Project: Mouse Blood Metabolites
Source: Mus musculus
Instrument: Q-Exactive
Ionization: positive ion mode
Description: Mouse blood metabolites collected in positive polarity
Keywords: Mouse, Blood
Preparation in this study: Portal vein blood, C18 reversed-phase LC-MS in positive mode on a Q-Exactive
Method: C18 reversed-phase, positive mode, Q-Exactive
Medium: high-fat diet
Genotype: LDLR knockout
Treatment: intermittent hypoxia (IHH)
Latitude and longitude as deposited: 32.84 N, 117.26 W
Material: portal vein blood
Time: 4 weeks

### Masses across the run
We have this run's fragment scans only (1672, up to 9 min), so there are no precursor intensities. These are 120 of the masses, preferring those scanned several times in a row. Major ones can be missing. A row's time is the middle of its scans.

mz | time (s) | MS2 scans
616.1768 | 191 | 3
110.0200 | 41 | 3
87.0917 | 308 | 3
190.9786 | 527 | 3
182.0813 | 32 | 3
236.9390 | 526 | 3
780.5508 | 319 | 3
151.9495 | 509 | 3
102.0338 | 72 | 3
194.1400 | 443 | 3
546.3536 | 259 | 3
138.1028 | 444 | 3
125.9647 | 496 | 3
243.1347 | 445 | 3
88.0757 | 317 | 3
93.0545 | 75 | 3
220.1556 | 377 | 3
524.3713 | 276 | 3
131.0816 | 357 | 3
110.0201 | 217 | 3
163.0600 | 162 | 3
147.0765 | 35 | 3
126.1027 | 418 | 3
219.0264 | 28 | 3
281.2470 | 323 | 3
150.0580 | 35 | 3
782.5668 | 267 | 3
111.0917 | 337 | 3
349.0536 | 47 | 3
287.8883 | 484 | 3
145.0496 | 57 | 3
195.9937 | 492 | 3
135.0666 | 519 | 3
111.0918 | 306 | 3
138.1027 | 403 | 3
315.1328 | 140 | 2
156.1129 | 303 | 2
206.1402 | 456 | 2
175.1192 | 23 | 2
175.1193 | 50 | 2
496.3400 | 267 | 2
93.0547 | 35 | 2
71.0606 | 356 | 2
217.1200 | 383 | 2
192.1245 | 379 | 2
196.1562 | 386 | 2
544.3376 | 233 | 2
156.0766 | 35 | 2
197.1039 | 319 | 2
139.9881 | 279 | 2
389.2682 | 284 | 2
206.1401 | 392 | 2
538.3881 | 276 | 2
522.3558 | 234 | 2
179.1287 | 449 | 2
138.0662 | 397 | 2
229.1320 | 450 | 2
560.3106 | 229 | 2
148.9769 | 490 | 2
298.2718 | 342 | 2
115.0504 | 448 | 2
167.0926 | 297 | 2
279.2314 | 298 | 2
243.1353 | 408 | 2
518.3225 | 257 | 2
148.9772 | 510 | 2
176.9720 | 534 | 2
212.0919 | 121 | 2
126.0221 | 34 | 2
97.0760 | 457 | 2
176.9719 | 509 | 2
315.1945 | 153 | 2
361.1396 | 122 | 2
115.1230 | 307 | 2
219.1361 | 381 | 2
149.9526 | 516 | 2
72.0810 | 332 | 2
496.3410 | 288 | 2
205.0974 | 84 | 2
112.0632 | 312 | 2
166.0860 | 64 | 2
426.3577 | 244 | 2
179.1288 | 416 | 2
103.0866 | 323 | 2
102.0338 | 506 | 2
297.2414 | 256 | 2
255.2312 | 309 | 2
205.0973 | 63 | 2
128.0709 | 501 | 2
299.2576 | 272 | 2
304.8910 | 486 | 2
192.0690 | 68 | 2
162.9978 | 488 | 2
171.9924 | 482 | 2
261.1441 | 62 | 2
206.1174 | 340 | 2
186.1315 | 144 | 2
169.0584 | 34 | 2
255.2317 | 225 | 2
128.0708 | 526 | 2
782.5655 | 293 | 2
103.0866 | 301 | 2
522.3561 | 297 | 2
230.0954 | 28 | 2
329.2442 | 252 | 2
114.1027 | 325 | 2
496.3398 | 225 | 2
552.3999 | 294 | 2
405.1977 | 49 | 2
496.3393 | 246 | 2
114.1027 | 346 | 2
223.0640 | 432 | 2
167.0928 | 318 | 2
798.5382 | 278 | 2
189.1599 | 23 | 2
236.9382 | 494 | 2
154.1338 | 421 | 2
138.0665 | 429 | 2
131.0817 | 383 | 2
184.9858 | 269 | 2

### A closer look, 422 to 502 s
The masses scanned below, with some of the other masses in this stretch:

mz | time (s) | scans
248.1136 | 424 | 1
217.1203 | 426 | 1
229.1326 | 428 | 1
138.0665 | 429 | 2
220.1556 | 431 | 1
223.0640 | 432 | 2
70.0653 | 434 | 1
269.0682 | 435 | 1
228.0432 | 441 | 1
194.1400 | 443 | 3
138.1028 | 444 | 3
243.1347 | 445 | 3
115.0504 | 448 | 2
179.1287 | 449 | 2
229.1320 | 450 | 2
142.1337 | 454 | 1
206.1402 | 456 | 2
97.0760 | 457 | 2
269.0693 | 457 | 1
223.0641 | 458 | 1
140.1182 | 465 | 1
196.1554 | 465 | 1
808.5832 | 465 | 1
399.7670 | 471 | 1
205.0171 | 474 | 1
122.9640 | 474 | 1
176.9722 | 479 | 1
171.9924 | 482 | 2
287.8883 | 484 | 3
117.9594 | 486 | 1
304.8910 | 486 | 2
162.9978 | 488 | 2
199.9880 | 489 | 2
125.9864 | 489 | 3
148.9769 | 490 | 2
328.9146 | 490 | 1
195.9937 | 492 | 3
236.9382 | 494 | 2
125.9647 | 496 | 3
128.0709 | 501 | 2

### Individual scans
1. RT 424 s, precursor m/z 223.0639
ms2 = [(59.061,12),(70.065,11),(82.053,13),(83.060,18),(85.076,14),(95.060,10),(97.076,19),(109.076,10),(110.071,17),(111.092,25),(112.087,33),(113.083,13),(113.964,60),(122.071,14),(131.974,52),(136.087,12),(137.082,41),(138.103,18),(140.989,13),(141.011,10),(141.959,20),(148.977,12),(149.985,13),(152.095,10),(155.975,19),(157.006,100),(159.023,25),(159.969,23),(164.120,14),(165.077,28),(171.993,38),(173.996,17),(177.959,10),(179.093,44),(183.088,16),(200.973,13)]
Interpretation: Fragments with one fitting formula: 111.092 C6H11N2+, 97.076 C5H9N2+, 85.076 C4H9N2+, 83.060 C4H7N2+, 59.061 C2H7N2+.

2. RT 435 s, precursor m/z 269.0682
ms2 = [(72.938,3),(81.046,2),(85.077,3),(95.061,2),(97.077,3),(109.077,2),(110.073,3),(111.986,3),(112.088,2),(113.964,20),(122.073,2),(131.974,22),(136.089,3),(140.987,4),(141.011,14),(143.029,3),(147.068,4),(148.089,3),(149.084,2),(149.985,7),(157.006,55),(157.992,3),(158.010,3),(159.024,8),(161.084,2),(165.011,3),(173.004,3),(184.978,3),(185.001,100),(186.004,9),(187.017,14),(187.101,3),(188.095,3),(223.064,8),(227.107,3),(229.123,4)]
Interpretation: Probably not a sample metabolite as such: iron adduct ion, FeC9H17N4O2+.

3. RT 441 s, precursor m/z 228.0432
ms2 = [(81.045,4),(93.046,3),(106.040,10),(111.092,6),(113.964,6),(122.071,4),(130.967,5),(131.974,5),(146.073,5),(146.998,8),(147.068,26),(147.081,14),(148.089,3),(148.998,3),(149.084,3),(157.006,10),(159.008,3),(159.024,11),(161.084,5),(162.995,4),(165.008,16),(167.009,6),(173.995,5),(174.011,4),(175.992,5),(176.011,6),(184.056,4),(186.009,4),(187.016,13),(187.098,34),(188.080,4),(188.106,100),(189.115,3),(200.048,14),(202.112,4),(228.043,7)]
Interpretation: Neutral losses: CO to 200.048.

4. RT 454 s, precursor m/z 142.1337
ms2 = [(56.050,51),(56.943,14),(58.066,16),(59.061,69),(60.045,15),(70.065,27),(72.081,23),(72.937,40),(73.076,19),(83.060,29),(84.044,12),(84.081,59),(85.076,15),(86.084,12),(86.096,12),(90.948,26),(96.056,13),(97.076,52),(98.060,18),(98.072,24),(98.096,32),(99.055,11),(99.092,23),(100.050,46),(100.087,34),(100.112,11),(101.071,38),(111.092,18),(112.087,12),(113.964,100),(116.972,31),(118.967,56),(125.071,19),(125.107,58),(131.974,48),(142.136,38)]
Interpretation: Assigned product ions: 125.107 C7H13N2+, 97.076 C5H9N2+, 84.081 C5H10N+, 59.061 C2H7N2+. Likely formula C7H15N3 ([M+H]+, ion C7H16N3+).

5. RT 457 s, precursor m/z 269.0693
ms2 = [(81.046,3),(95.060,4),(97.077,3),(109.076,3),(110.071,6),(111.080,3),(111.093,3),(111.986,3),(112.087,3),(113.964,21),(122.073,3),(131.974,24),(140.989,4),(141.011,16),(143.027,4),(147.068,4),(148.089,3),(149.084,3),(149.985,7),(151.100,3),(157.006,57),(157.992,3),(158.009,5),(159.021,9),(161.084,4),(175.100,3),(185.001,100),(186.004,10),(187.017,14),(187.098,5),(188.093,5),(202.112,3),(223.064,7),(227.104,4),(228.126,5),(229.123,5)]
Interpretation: Probably not a sample metabolite as such: iron adduct ion, FeC9H17N4O2+.

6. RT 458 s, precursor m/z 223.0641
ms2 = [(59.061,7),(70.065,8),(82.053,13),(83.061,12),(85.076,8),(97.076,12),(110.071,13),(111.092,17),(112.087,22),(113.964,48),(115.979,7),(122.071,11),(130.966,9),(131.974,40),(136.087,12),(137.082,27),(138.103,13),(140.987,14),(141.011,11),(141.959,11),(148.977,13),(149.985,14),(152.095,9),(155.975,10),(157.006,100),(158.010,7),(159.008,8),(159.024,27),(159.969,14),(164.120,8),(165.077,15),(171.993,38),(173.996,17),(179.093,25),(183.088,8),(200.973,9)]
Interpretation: Fragments with one fitting formula: 111.092 C6H11N2+, 97.076 C5H9N2+, 85.076 C4H9N2+, 83.061 C4H7N2+, 70.065 C4H8N+.

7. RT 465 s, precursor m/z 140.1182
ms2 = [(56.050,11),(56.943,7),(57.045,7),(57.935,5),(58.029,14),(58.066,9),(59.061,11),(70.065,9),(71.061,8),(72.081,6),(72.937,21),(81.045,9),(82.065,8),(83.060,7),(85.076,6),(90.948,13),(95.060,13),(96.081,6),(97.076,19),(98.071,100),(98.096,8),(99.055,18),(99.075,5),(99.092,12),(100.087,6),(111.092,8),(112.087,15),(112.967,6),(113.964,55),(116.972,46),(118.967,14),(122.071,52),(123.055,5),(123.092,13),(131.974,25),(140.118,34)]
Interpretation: Fragment formulas: 123.092 C7H11N2+, 112.087 C5H10N3+, 99.092 C5H11N2+, 98.071 C4H8N3+, 97.076 C5H9N2+, 95.060 C5H7N2+. Likely formula C7H13N3 ([M+H]+, ion C7H14N3+).

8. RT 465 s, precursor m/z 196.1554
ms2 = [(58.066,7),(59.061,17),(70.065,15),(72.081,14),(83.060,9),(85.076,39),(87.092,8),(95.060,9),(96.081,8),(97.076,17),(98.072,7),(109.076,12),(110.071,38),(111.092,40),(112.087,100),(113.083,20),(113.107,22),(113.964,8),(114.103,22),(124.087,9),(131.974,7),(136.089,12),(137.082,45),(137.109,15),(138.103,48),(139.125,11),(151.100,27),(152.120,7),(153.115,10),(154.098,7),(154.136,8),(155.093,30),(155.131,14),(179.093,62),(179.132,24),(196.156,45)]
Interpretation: Assigned ions: 138.103 C7H12N3+, 112.087 C5H10N3+. Tentative composition C9H18N5+.

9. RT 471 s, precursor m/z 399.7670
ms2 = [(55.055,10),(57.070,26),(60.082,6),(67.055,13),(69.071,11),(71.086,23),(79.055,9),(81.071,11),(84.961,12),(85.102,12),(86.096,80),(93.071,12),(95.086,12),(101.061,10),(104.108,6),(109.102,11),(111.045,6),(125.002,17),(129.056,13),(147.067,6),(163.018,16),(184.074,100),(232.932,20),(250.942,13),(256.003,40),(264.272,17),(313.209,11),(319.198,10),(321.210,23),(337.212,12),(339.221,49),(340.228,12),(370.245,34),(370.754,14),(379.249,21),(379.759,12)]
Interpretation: Fragments with one fitting formula: 86.096 C5H12N+, 85.102 C6H13+, 71.086 C5H11+, 67.055 C5H7+, 57.070 C4H9+.

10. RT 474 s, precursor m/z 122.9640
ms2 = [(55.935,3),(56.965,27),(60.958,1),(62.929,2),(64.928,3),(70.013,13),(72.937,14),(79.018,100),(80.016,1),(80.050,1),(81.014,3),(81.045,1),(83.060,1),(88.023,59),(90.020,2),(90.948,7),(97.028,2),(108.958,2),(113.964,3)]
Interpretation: Reads as inorganic or metal-containing ion. A better scan would help confirm this.

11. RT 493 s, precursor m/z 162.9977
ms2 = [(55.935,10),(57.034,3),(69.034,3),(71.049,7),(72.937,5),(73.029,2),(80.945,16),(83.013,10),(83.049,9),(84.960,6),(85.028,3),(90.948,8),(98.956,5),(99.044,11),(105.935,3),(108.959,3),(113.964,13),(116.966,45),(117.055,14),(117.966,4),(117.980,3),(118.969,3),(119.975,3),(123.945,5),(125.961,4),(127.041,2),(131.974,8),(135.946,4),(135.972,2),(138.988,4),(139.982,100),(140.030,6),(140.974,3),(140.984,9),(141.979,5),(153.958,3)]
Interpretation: Reads as inorganic or metal-containing ion. A better scan would help confirm this.

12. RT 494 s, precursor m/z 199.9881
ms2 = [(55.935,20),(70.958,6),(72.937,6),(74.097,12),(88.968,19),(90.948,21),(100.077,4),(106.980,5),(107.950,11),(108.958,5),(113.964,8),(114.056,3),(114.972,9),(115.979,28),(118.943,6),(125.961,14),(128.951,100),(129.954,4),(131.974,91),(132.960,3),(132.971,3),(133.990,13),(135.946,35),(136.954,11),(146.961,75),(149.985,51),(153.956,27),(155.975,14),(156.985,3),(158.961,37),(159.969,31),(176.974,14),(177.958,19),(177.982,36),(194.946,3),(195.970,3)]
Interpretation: Reads as inorganic or metal-containing ion.

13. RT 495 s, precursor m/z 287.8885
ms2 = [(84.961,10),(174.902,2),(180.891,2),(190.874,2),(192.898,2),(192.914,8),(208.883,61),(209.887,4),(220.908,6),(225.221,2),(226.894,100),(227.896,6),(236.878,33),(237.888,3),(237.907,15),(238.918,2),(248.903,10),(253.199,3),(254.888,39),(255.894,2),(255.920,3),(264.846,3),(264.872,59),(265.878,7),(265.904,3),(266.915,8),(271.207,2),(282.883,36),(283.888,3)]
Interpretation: Reads as inorganic or metal-containing ion.

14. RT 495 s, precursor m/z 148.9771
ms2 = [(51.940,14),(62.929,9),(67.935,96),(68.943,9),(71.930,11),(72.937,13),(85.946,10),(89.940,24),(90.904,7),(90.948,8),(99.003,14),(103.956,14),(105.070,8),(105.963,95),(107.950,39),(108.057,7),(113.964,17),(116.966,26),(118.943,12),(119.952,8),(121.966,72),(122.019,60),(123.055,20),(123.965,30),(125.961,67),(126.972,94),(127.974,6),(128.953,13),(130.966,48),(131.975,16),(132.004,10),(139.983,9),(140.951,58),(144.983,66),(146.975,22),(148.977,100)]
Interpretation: Reads as inorganic or metal-containing ion.

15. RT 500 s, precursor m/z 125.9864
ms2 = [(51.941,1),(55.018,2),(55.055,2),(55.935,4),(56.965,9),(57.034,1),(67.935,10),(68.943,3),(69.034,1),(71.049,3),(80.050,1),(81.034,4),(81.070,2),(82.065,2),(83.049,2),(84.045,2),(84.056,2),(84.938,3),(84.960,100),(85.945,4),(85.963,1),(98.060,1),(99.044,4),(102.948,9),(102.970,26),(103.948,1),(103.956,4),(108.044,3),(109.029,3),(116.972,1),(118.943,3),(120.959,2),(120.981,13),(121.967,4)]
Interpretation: Probably not a sample metabolite as such: calcium adduct ion, CaC3H4NO2+.

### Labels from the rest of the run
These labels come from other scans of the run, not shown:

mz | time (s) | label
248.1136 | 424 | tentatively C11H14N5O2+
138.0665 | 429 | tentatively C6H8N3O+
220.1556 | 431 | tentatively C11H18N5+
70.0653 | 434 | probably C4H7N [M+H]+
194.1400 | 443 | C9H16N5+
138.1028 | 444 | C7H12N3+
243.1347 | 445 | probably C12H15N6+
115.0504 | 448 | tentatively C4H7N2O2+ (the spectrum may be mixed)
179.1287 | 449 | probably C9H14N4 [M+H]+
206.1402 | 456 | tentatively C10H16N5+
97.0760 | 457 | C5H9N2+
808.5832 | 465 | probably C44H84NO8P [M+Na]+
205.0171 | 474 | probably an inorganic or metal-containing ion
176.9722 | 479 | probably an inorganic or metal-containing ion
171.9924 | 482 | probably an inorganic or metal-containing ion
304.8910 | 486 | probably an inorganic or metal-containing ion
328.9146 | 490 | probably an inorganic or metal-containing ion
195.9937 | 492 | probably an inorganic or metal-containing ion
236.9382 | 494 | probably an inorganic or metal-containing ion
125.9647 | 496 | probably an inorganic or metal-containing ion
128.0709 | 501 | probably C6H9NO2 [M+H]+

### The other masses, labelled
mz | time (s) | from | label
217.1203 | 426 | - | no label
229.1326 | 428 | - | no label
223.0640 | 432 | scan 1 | no label
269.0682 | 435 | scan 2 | probably an iron adduct ion
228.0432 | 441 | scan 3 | no label
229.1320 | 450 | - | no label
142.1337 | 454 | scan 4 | probably C7H15N3 [M+H]+
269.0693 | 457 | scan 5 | probably an iron adduct ion
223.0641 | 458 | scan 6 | no label
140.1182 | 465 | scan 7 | probably C7H13N3 [M+H]+
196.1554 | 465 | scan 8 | tentatively C9H18N5+
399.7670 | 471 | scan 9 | no label
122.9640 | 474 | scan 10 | probably an inorganic or metal-containing ion
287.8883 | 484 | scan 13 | probably an inorganic or metal-containing ion
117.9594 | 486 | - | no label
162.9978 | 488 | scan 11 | probably an inorganic or metal-containing ion
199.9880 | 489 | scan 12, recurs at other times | probably an inorganic or metal-containing ion (perhaps background, or a peak's tail)
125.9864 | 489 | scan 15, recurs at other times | probably a calcium adduct ion (perhaps background, or a peak's tail)
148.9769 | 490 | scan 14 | probably an inorganic or metal-containing ion